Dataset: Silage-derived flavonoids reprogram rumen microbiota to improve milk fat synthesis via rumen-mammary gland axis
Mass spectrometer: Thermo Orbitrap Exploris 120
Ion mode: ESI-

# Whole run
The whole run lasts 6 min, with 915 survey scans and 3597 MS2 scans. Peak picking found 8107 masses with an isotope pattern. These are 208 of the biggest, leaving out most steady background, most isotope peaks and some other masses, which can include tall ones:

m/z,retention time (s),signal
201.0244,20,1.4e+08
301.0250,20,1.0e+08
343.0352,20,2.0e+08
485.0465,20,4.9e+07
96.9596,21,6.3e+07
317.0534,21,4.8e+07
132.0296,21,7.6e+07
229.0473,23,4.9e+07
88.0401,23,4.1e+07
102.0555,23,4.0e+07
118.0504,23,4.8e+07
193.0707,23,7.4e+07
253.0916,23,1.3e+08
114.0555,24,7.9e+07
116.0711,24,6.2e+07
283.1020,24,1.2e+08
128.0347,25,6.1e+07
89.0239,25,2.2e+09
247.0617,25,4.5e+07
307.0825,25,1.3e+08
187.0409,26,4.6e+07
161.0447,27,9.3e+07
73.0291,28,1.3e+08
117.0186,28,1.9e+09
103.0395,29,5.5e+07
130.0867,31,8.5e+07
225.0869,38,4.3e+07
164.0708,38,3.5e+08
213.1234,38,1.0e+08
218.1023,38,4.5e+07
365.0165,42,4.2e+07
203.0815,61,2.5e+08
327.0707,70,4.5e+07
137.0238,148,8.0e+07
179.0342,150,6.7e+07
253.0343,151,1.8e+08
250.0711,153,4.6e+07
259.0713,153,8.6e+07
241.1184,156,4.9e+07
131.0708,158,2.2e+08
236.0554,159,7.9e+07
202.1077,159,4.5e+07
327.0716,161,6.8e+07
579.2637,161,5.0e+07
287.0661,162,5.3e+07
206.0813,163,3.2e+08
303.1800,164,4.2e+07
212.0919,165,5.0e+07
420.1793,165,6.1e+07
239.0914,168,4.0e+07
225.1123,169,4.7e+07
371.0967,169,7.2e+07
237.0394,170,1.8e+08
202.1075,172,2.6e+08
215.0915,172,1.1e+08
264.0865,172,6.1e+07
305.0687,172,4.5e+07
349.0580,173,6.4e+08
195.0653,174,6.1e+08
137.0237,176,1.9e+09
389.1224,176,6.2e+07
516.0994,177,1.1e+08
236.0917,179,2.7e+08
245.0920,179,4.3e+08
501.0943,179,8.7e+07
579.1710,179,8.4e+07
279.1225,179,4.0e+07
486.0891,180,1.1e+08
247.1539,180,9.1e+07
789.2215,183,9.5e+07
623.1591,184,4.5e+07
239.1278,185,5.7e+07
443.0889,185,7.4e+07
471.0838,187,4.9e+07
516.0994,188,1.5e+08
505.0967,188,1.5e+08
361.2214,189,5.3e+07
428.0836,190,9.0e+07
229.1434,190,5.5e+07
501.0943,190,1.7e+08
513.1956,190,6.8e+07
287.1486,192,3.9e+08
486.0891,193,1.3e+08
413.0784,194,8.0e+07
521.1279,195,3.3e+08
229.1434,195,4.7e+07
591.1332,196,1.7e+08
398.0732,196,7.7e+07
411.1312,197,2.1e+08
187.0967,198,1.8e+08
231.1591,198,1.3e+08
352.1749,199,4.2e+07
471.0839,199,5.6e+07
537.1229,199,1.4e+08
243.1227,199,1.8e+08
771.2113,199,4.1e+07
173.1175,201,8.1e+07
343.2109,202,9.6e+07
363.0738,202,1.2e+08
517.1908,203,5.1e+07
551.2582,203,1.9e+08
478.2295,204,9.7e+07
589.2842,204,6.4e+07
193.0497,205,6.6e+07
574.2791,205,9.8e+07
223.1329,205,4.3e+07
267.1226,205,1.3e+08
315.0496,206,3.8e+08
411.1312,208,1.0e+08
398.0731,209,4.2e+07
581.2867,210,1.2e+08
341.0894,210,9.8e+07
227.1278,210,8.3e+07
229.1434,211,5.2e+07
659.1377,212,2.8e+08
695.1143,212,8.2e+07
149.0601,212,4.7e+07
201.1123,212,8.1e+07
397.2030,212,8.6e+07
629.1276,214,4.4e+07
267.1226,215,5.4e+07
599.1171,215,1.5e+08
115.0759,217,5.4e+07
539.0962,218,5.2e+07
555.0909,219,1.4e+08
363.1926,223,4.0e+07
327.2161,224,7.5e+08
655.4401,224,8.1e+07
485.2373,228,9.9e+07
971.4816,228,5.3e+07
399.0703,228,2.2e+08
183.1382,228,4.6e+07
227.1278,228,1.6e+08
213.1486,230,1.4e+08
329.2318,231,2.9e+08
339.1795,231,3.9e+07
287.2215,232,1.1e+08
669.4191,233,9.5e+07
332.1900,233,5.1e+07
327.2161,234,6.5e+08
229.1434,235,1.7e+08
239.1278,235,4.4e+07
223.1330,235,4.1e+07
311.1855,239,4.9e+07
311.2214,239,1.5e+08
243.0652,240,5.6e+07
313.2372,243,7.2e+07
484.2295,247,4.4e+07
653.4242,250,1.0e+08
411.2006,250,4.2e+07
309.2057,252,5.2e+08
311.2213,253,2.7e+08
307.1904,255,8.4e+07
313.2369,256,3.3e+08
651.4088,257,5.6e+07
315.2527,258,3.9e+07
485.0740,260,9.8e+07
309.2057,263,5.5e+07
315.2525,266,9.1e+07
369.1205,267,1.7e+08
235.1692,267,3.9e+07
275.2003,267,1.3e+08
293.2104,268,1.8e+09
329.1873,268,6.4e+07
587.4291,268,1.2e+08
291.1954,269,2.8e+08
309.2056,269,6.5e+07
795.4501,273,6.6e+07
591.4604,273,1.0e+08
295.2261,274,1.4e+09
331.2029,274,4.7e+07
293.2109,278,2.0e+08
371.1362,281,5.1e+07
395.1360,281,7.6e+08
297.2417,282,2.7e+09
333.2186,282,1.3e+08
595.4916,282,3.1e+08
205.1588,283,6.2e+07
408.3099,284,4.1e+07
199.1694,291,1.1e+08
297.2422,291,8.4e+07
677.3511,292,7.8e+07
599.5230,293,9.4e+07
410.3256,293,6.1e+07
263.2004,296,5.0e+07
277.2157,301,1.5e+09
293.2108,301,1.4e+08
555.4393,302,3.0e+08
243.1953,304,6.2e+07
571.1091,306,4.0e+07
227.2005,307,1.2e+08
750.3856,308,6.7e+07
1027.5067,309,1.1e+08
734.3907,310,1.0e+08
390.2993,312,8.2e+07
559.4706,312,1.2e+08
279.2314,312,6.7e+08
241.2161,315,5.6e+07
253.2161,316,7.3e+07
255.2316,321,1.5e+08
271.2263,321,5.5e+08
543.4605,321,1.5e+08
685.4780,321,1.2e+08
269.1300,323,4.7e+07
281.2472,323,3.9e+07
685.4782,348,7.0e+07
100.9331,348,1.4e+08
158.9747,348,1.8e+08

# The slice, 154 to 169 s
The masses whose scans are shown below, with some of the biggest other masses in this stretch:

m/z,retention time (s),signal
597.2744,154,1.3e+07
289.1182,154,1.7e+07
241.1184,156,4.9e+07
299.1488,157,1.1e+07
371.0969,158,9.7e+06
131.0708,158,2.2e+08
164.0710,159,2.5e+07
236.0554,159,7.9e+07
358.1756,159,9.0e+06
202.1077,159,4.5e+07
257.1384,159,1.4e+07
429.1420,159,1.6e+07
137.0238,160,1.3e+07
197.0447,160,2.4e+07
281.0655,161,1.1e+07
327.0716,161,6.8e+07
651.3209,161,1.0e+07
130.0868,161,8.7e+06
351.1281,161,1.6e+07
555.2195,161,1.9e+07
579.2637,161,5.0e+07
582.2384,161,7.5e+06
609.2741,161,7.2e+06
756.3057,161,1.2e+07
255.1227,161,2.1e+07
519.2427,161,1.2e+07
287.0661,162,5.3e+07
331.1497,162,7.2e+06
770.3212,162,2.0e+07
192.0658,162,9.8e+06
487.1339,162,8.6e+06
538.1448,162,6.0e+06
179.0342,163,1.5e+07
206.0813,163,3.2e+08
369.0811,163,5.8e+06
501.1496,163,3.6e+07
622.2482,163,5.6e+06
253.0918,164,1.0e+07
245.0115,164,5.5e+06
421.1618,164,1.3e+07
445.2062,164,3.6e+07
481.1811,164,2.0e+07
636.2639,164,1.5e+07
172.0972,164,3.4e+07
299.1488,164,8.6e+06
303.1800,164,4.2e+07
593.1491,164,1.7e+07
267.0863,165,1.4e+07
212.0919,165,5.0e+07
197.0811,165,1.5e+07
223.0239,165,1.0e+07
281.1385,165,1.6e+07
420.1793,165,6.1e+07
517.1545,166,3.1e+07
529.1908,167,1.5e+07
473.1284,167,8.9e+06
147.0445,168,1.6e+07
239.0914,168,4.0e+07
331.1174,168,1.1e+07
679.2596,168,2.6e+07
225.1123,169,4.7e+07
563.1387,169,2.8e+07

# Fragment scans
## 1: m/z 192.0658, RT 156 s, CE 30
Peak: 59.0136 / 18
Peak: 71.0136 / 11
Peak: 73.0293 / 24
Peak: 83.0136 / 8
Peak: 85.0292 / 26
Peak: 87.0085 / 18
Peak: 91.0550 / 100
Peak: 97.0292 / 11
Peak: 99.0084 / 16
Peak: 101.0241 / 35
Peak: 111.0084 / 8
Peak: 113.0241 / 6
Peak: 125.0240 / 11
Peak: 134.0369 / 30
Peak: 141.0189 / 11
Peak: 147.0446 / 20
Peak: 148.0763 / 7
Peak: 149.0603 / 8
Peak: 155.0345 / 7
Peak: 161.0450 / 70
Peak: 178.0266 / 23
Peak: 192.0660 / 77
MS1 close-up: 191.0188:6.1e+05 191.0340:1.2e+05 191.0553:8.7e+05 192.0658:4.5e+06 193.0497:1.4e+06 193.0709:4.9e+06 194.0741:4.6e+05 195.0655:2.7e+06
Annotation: Precursor loses CH3NO to 147.0446. By mass alone: 125.0240 C6H5O3-, 113.0241 C5H5O3-, 111.0084 C5H3O3-, 101.0241 C4H5O3-, 99.0084 C4H3O3-, 97.0292 C5H5O2-, 91.0550 C7H7-, 87.0085 C3H3O3-, 85.0292 C4H5O2-, 83.0136 C4H3O2-, 73.0293 C3H5O2-, 71.0136 C3H3O2-, 59.0136 C2H3O2-.

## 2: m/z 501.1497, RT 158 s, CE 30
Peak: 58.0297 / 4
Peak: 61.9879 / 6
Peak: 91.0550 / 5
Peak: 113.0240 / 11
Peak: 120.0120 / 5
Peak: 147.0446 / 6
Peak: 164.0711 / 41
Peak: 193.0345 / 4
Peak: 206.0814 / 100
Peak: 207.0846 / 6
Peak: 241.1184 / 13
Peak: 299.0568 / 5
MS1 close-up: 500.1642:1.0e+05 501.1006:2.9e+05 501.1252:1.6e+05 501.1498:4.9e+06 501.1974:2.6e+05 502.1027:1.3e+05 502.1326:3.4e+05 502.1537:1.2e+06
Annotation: Composition C24H25N2O10-; not identified further. A better scan would help confirm this. Confidence 0.96.
Peak assignments:
- 241.1184 = C11H17N2O4-
- 206.0814 = C11H12NO3-
- 193.0345 = C6H9O7-
- 164.0711 = C9H10NO2-
- 147.0446 = C9H7O2-
- 113.0240 = C5H5O3-
- 91.0550 = C7H7-
- 58.0297 = C2H4NO-

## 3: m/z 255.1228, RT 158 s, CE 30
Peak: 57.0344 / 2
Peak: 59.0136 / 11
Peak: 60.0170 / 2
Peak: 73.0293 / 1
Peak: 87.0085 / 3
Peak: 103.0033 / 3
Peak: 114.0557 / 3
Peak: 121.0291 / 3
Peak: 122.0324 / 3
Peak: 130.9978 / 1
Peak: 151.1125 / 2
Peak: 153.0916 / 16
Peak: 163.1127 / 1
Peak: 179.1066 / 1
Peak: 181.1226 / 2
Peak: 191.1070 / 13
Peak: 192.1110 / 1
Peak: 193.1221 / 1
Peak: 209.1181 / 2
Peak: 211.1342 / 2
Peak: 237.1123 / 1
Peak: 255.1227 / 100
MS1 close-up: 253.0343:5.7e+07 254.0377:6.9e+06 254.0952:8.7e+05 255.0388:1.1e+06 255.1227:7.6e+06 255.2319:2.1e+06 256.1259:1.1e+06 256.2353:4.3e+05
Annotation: Composition C13H19O5-; not identified further. Confidence 0.98.
Peak assignments:
- 255.1227 = C13H19O5- precursor
- 237.1123 = C13H17O4- (loss of H2O)
- 209.1181 = C12H17O3- (loss of CH2O2)
- 193.1221 = C12H17O2- (loss of CH2O3)
- 191.1070 = C12H15O2- (loss of CH2O2 + H2O)
- 181.1226 = C11H17O2- (loss of C2H2O3)
- 179.1066 = C11H15O2- (loss of C2H4O3)
- 163.1127 = C11H15O- (loss of C2H4O4)
- 153.0916 = C9H13O2- (loss of C4H6O3)
- 151.1125 = C10H15O- (loss of C3H4O4)
- 130.9978 = C4H3O5- (loss of C9H16)
- 121.0291 = C7H5O2- (loss of C6H14O3)
- 103.0033 = C3H3O4- (loss of C10H16O)
- 87.0085 = C3H3O3- (loss of C10H16O2)
- 73.0293 = C3H5O2- (loss of C10H14O3)
- 59.0136 = C2H3O2- (loss of C11H16O3)
- 57.0344 = C3H5O- (loss of C10H14O4)

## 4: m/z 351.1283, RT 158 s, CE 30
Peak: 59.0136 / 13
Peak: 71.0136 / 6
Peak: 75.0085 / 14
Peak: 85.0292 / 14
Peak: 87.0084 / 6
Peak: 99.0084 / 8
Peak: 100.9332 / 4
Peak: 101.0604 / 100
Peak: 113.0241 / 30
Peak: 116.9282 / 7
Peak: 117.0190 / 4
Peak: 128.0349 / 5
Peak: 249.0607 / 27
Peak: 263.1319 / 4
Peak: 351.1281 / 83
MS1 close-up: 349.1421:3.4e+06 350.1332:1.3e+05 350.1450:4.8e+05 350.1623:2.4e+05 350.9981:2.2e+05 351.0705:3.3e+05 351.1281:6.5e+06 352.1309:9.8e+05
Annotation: Composition C14H23O10-; not identified further. Confidence 1.00.
Peak assignments:
- 351.1281 = C14H23O10- precursor
- 249.0607 = C9H13O8- (loss of C5H10O2)
- 117.0190 = C4H5O4-
- 113.0241 = C5H5O3-
- 101.0604 = C5H9O2-
- 99.0084 = C4H3O3-
- 87.0084 = C3H3O3-
- 85.0292 = C4H5O2-
- 75.0085 = C2H3O3-
- 71.0136 = C3H3O2-
- 59.0136 = C2H3O2-

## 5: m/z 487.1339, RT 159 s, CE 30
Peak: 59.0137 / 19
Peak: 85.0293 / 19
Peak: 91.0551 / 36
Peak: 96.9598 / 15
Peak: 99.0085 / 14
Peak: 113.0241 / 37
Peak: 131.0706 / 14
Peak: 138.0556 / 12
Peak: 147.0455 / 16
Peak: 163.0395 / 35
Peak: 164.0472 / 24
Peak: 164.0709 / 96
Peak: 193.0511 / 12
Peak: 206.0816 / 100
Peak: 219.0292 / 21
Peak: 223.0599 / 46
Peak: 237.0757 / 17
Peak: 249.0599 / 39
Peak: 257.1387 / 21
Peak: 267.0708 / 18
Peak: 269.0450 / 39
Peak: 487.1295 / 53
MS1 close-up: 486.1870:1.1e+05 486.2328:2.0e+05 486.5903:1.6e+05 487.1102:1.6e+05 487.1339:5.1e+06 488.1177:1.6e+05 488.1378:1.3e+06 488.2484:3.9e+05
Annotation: Candidate ion formulas, none certain: C23H23N2O10-, score 0.69. Top candidate: [M-H]- of C23H24N2O10. Assuming C23H23N2O10-: fragment formulas: 269.0450 C15H9O5-, 267.0708 C9H15O9-, 249.0599 C9H13O8-, 237.0757 C12H13O5-, 223.0599 C11H11O5-, 219.0292 C11H7O5-, 206.0816 C11H12NO3-, 164.0709 C9H10NO2-, 163.0395 C9H7O3-, 147.0455 C9H7O2-, 138.0556 C7H8NO2-, 131.0706 C6H11O3-, 113.0241 C5H5O3-, 99.0085 C4H3O3-, 91.0551 C7H7-, 85.0293 C4H5O2-, 59.0137 C2H3O2-.

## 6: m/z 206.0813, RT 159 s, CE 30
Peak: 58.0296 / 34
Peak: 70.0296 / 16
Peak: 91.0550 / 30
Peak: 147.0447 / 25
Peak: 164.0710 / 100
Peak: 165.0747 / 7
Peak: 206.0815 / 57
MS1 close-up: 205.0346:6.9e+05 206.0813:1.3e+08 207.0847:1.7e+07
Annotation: Level 2: N-acetylphenylalanine | C11H13NO3 | [M-H]- | OC(=O)C(Cc1ccccc1)NC(C)=O. Class: Carboxylic acids and derivatives.
Peak assignments:
- 206.0815 = C11H12NO3- precursor
- 164.0710 = C9H10NO2- (loss of C2H2O)
- 147.0447 = C9H7O2- (*C(Cc1ccccc1)C(=O)O)
- 91.0550 = C7H7- (*Cc1ccccc1)
- 70.0296 = C3H4NO- (loss of C8H8O2)
- 58.0296 = C2H4NO- (loss of C9H8O2)

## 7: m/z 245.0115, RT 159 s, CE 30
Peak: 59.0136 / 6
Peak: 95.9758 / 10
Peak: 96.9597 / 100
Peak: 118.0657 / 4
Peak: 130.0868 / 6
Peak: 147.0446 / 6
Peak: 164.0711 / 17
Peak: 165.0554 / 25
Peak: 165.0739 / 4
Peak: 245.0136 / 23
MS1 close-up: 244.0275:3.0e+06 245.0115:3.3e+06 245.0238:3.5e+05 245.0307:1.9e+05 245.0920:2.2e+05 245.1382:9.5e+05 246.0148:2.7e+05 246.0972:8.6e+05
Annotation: Ion C9H9O6S-, likely [M-H]- of C9H10O6S; structure open. Confidence 0.99.
Peak assignments:
- 245.0136 = C9H9O6S- precursor
- 165.0554 = C9H9O3- (loss of SO3)
- 147.0446 = C9H7O2- (loss of H2O4S)
- 96.9597 = HO4S- (loss of C9H8O2)
- 59.0136 = C2H3O2- (loss of C7H6O4S)

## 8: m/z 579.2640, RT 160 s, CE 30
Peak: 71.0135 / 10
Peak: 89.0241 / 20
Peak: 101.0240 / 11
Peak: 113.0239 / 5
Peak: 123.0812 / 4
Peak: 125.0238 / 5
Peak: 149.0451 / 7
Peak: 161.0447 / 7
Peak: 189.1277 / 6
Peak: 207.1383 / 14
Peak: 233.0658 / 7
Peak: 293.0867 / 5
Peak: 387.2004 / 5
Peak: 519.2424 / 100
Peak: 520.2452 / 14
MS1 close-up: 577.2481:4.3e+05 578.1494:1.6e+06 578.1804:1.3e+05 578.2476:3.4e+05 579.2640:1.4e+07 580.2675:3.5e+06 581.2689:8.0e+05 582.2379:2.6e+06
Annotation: Ion C26H43O14-, likely [M+CH3COO]- of C24H40O12; structure open. Confidence 0.99.
Peak assignments:
- 519.2424 = C24H39O12- (loss of C2H4O2)
- 387.2004 = C19H31O8- (loss of C7H12O6)
- 293.0867 = C11H17O9-
- 233.0658 = C9H13O7-
- 207.1383 = C13H19O2-
- 189.1277 = C13H17O-
- 161.0447 = C6H9O5-
- 149.0451 = C5H9O5-
- 125.0238 = C6H5O3-
- 123.0812 = C8H11O-
- 113.0239 = C5H5O3-
- 101.0240 = C4H5O3-
- 89.0241 = C3H5O3-
- 71.0135 = C3H3O2-

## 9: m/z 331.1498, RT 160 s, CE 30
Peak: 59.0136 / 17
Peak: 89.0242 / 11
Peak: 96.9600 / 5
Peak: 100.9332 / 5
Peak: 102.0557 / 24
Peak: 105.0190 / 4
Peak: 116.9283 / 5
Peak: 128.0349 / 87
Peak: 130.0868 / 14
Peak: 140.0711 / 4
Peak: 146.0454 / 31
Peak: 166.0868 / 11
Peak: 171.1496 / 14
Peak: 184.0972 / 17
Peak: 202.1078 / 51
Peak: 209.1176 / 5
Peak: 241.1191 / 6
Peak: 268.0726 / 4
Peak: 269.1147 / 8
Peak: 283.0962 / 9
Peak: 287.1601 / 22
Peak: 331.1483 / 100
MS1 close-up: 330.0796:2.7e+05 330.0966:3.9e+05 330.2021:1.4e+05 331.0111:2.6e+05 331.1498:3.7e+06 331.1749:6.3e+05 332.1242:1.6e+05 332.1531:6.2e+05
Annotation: Composition C14H23N2O7-; not identified further. Confidence 1.00.
Peak assignments:
- 331.1483 = C14H23N2O7- precursor
- 287.1601 = C13H23N2O5- (loss of CO2)
- 241.1191 = C11H17N2O4- (loss of C3H6O3)
- 209.1176 = C12H17O3- (loss of C2H6N2O4)
- 202.1078 = C9H16NO4- (loss of C5H7NO3)
- 184.0972 = C9H14NO3- (loss of C5H9NO4)
- 171.1496 = C9H19N2O- (loss of C5H4O6)
- 166.0868 = C9H12NO2- (loss of C5H11NO5)
- 146.0454 = C5H8NO4- (loss of C9H15NO3)
- 140.0711 = C7H10NO2- (loss of C7H13NO5)
- 130.0868 = C6H12NO2-
- 128.0349 = C5H6NO3-
- 105.0190 = C3H5O4-
- 102.0557 = C4H8NO2-
- 89.0242 = C3H5O3-
- 59.0136 = C2H3O2-

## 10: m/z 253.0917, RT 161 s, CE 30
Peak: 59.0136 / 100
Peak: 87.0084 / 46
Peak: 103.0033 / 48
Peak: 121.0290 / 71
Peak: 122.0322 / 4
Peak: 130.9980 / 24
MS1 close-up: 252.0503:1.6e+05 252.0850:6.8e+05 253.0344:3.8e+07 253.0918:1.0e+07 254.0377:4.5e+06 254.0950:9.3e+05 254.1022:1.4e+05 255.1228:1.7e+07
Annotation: Composition C9H17O8-; not identified further. Confidence 0.99.
Peak assignments:
- 130.9980 = C4H3O5-
- 121.0290 = C7H5O2-
- 103.0033 = C3H3O4- (loss of C6H14O4)
- 87.0084 = C3H3O3- (loss of C6H14O5)
- 59.0136 = C2H3O2- (loss of C7H14O6)

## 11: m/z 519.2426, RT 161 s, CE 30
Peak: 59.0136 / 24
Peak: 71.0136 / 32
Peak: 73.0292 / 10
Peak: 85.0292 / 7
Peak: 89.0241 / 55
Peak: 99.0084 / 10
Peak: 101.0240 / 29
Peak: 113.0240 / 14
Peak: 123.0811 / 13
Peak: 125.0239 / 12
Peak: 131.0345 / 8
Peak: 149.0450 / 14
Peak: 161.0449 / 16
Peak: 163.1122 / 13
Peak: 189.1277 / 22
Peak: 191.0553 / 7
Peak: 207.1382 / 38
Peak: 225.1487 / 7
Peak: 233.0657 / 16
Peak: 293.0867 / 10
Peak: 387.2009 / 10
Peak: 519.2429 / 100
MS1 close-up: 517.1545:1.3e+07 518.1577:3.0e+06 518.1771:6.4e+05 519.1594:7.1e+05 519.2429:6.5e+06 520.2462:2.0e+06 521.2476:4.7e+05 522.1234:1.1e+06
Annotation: Appears at about the same time as scan 8, and together they fit one molecule, C24H40O12, as [M+CH3COO]- there and [M-H]- here. So this ion is probably C24H39O12-.
Peak assignments:
- 519.2429 = C24H39O12- precursor
- 387.2009 = C19H31O8- (loss of C5H8O4)
- 293.0867 = C11H17O9-
- 233.0657 = C9H13O7-
- 225.1487 = C13H21O3-
- 207.1382 = C13H19O2-
- 191.0553 = C7H11O6-
- 189.1277 = C13H17O-
- 163.1122 = C11H15O-
- 161.0449 = C6H9O5-
- 149.0450 = C5H9O5-
- 131.0345 = C5H7O4-
- 125.0239 = C6H5O3-
- 123.0811 = C8H11O-
- 113.0240 = C5H5O3-
- 101.0240 = C4H5O3-
- 99.0084 = C4H3O3-
- 89.0241 = C3H5O3-
- 85.0292 = C4H5O2-
- 73.0292 = C3H5O2-
- 71.0136 = C3H3O2-
- 59.0136 = C2H3O2-

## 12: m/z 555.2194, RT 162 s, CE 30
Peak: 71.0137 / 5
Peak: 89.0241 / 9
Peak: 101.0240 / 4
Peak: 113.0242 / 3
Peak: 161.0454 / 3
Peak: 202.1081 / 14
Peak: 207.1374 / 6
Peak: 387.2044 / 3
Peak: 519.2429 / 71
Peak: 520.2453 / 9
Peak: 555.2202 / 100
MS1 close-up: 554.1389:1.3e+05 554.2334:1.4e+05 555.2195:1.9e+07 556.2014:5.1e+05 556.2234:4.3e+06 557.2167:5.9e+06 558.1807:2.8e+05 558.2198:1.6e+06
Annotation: Appears at about the same time as scan 8, and the two masses fit one molecule, C24H40O12, as [M+CH3COO]- there and [M+Cl]- here. So this ion is probably C24H40ClO12-.
Peak assignments:
- 555.2202 = C24H40ClO12- precursor
- 519.2429 = C24H39O12- (loss of HCl)
- 207.1374 = C13H19O2-
- 161.0454 = C6H9O5-
- 113.0242 = C5H5O3-
- 101.0240 = C4H5O3-
- 89.0241 = C3H5O3-
- 71.0137 = C3H3O2-

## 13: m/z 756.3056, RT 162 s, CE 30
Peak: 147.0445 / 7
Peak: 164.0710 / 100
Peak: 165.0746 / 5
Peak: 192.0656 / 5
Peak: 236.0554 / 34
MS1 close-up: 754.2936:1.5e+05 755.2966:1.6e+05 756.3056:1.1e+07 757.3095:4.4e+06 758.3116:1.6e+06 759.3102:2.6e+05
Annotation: Unassigned.

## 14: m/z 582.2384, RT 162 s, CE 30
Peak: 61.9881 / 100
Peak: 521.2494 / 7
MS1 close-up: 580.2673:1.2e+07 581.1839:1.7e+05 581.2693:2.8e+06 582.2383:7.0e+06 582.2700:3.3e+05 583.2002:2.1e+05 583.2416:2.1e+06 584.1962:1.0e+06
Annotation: Elutes with scan 8, and together they fit one molecule, C24H40O12, as [M+CH3COO]- there and [M+NO3]- here. That would make the ion C24H40NO15-.

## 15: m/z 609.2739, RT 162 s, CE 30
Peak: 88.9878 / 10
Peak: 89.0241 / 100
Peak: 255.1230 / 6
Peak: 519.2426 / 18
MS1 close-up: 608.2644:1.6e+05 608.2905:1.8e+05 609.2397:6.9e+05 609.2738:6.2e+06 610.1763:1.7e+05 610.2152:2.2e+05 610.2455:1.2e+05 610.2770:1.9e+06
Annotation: Composition C27H45O15-; not identified further. Confidence 0.95.
Peak assignments:
- 519.2426 = C24H39O12- (loss of C3H6O3)
- 255.1230 = C13H19O5-
- 89.0241 = C3H5O3-
- 88.9878 = C2HO4-

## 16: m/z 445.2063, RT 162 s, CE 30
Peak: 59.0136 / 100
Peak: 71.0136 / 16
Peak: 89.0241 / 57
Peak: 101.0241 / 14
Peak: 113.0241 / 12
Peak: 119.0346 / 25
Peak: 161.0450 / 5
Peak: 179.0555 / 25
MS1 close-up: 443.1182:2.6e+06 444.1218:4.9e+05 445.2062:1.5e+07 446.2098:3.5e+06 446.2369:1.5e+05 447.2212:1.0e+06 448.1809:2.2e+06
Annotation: Ion C21H33O10-, likely [M-H]- of C21H34O10; structure open. Confidence 0.73. Likely class: Prenol lipids.
Peak assignments:
- 179.0555 = C6H11O6-
- 161.0450 = C6H9O5-
- 119.0346 = C4H7O4-
- 113.0241 = C5H5O3-
- 101.0241 = C4H5O3-
- 89.0241 = C3H5O3-
- 71.0136 = C3H3O2-
- 59.0136 = C2H3O2-
Possible structures (probability):
- CC(C=CC1(O)C(C)(C)CC(OC2OC(CO)C(O)C(O)C2O)CC1(C)O)=CC(=O)O as [M-H]-: 5%
- CC(=O)C=CC=C1C(C)(C)CC(OC2OC(CO)C(O)C(O)C2O)CC1(C)O as [M+HCOO]-: 4%
- CC(=CCC(COC1OC(CO)C(O)C(O)C1O)C(C)C(=O)O)CC1CC(C)C(=O)O1 as [M-H]-: 3%
- other: 88%

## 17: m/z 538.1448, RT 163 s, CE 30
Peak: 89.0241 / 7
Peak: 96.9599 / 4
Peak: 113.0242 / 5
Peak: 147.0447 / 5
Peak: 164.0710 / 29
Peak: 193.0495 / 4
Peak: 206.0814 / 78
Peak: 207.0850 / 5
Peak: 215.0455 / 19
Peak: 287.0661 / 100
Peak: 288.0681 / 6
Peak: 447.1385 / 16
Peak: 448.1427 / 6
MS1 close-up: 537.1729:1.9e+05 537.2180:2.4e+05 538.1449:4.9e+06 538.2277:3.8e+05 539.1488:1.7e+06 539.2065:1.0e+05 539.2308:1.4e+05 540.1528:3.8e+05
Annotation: By mass alone: 113.0242 C5H5O3-, 89.0241 C3H5O3-. Candidate ion formulas, none certain: C26H24N3O10-, score 0.17; C27H28N3O5S2-, score 0.08.

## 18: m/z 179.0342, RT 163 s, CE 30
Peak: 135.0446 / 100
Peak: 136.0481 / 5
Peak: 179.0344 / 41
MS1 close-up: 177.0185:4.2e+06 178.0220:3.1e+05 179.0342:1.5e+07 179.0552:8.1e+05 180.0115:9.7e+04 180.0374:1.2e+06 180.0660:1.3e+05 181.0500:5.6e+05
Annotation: Composition C9H7O4-; not identified further. Confidence 1.00. Likely class: Cinnamic acids and derivatives. May be an in-source fragment.
Peak assignments:
- 179.0344 = C9H7O4- precursor
- 135.0446 = C8H7O2- (loss of CO2)

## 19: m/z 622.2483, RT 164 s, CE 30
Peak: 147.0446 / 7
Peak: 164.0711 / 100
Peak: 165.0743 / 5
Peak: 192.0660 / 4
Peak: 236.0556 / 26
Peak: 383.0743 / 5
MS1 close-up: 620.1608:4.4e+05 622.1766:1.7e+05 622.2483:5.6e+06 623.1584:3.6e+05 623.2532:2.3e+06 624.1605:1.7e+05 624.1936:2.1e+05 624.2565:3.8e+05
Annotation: Unassigned.

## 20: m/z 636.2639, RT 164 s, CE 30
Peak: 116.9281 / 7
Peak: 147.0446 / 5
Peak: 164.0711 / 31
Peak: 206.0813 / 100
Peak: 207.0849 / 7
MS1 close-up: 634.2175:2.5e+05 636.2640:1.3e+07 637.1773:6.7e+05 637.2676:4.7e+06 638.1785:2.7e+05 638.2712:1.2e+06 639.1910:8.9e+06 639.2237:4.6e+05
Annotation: No annotation.

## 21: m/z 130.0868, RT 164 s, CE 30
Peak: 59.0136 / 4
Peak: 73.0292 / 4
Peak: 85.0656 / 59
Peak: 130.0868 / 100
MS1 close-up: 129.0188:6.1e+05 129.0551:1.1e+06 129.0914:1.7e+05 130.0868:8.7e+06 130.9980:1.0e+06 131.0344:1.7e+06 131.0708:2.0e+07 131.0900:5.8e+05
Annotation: Composition C6H12NO2-; not identified further. Confidence 1.00.
Peak assignments:
- 130.0868 = C6H12NO2- precursor
- 85.0656 = C5H9O- (loss of CH3NO)
- 73.0292 = C3H5O2- (loss of C3H7N)
- 59.0136 = C2H3O2- (loss of C4H9N)

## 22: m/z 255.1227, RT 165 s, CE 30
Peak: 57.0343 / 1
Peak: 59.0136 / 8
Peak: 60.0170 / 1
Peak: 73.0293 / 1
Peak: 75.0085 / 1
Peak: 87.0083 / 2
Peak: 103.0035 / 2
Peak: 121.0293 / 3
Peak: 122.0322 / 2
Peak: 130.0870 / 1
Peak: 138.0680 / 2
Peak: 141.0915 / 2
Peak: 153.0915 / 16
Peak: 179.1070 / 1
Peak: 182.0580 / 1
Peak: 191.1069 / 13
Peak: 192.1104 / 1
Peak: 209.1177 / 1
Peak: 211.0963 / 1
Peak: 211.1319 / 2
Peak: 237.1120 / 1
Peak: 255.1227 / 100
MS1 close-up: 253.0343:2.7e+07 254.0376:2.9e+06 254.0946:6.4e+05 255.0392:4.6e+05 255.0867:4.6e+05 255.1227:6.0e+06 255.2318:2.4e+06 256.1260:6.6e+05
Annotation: Composition C13H19O5-; not identified further. Confidence 0.98.
Peak assignments:
- 255.1227 = C13H19O5- precursor
- 237.1120 = C13H17O4- (loss of H2O)
- 211.0963 = C11H15O4- (loss of C2H4O)
- 209.1177 = C12H17O3- (loss of CH2O2)
- 191.1069 = C12H15O2- (loss of CH2O2 + H2O)
- 179.1070 = C11H15O2- (loss of C2H4O3)
- 153.0915 = C9H13O2- (loss of C4H6O3)
- 141.0915 = C8H13O2- (loss of C5H6O3)
- 121.0293 = C7H5O2- (loss of C6H14O3)
- 103.0035 = C3H3O4- (loss of C10H16O)
- 87.0083 = C3H3O3- (loss of C10H16O2)
- 75.0085 = C2H3O3- (loss of C11H16O2)
- 73.0293 = C3H5O2- (loss of C10H14O3)
- 59.0136 = C2H3O2- (loss of C11H16O3)
- 57.0343 = C3H5O- (loss of C10H14O4)

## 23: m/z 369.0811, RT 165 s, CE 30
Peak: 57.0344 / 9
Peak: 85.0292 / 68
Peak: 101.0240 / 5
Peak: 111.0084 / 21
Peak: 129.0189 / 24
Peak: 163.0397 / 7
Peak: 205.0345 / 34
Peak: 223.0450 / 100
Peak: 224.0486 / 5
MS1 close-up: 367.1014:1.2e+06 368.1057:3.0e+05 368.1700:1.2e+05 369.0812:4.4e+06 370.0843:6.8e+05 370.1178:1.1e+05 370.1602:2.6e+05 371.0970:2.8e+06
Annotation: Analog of Coumaroyl + C6H9O8 (O=C(C=Cc1ccc(O)cc1)OC(C(=O)O)C(O)C(O)C(O)C(=O)O); mass difference +14.0157, +CH2. So [M-H]- of C16H18O10. The formula is firmer than the structure.
Peak assignments:
- 223.0450 = C7H11O8- (loss of C9H6O2)
- 205.0345 = C7H9O7- (loss of C9H8O3)
- 163.0397 = C9H7O3-
- 129.0189 = C5H5O4-
- 85.0292 = C4H5O2-

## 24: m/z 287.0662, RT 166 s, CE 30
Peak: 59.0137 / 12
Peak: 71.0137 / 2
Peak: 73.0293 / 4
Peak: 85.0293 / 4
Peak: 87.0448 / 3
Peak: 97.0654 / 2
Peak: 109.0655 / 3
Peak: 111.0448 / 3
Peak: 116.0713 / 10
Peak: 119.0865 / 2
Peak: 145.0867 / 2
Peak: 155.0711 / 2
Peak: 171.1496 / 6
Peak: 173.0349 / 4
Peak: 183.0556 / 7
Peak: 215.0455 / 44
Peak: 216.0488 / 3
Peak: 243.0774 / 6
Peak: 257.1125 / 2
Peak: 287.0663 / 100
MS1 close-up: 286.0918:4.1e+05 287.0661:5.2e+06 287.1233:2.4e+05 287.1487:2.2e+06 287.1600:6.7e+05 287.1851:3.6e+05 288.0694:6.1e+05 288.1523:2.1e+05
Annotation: Best ion formula, uncertain: C14H11N2O5-. A better scan would help confirm this. Confidence 0.76.
Peak assignments:
- 287.0663 = C14H11N2O5- precursor
- 243.0774 = C13H11N2O3- (loss of CO2)
- 215.0455 = C11H7N2O3- (loss of C3H4O2)
- 183.0556 = C11H7N2O- (loss of C3H4O4)
- 173.0349 = C9H5N2O2- (loss of C5H6O3)
- 111.0448 = C6H7O2- (loss of C8H4N2O3)
- 85.0293 = C4H5O2-
- 73.0293 = C3H5O2-
- 71.0137 = C3H3O2-
- 59.0137 = C2H3O2-

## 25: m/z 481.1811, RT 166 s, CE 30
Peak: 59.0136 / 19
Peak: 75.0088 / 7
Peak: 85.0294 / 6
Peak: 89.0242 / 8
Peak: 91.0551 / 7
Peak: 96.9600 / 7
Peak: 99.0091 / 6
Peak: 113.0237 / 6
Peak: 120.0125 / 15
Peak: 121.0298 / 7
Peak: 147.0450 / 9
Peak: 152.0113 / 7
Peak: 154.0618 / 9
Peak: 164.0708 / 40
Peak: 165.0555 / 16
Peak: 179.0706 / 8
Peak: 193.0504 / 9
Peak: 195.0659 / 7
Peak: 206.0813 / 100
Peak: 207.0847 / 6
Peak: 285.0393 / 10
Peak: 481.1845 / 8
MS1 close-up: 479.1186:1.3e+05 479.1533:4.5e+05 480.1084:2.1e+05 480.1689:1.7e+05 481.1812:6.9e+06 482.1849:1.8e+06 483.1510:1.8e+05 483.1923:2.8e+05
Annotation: Elutes with scan 16, and together they fit one molecule, C21H34O10, as [M-H]- there and [M+Cl]- here. So this ion is probably C21H34ClO10-.

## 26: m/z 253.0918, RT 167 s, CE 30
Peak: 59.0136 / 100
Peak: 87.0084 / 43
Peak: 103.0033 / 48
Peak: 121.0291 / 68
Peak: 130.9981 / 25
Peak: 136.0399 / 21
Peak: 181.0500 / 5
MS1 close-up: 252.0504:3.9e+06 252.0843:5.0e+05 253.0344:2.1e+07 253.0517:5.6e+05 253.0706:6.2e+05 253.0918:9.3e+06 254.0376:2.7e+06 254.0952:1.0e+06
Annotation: Composition C9H17O8-; not identified further. Confidence 0.99.
Peak assignments:
- 181.0500 = C9H9O4-
- 130.9981 = C4H3O5-
- 121.0291 = C7H5O2-
- 103.0033 = C3H3O4- (loss of C6H14O4)
- 87.0084 = C3H3O3- (loss of C6H14O5)
- 59.0136 = C2H3O2- (loss of C7H14O6)

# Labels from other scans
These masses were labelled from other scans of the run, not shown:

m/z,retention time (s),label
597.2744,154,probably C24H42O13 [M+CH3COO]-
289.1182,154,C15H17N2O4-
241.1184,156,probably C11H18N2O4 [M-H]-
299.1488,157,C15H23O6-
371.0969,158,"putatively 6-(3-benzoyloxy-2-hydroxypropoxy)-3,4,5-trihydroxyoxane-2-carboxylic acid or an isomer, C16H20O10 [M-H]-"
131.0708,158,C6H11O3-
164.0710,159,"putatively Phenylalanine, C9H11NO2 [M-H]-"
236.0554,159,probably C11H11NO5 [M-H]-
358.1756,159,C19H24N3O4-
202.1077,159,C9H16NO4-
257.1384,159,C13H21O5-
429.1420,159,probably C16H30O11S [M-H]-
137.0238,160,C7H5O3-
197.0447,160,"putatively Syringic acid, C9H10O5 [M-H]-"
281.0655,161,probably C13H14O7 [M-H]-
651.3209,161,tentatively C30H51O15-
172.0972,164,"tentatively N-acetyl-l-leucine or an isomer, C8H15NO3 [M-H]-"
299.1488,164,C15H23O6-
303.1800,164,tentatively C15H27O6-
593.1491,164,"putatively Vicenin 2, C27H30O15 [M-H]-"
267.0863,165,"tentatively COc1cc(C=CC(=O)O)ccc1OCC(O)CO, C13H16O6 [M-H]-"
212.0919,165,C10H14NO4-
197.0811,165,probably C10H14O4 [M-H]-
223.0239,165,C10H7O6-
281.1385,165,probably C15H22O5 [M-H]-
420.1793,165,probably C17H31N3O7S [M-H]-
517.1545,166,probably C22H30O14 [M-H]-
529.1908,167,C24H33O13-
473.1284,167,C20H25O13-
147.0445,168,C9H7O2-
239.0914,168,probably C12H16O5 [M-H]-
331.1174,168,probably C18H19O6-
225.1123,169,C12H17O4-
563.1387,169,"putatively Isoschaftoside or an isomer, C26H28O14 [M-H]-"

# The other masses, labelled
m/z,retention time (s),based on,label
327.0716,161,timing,probably [M+HCOO]- of the molecule that gives 281.0655 (C13H14O7)
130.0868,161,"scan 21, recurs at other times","C6H12NO2- (perhaps background, or a peak's tail)"
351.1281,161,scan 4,C14H23O10-
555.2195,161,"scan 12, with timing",probably [M+Cl]- of the molecule that gives 579.2637 (C24H40O12)
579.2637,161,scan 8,probably C24H40O12 [M+CH3COO]-
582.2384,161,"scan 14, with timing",probably [M+NO3]- of the molecule that gives 579.2637 (C24H40O12)
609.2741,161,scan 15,C27H45O15-
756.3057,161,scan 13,no label
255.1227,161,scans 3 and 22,C13H19O5-
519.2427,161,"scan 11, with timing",probably [M-H]- of the molecule that gives 579.2637 (C24H40O12)
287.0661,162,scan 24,tentatively C14H11N2O5-
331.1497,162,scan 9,C14H23N2O7-
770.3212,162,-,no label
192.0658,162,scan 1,no label
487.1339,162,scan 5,no label
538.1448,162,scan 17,no label
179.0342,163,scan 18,C9H7O4-
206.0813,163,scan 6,"putatively N-acetylphenylalanine, C11H13NO3 [M-H]-"
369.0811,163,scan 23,probably C16H18O10 [M-H]-
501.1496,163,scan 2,probably C24H25N2O10-
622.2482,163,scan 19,no label
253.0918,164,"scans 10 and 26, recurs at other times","C9H17O8- (perhaps background, or a peak's tail)"
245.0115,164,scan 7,probably C9H10O6S [M-H]-
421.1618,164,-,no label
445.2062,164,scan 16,probably C21H34O10 [M-H]-
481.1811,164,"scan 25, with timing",probably [M+Cl]- of the molecule that gives 445.2062 (C21H34O10)
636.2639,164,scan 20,no label
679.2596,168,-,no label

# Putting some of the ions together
- At 161 s, 2 masses probably come from one molecule, C13H14O7: 281.0655 [M-H]- and 327.0716 [M+HCOO]-.
- At 161 s, 4 masses probably come from one molecule, C24H40O12: 579.2637 [M+CH3COO]-, 519.2427 [M-H]-, 555.2195 [M+Cl]- and 582.2384 [M+NO3]-.
- At 164 s, 2 masses probably come from one molecule, C21H34O10: 445.2062 [M-H]- and 481.1811 [M+Cl]-.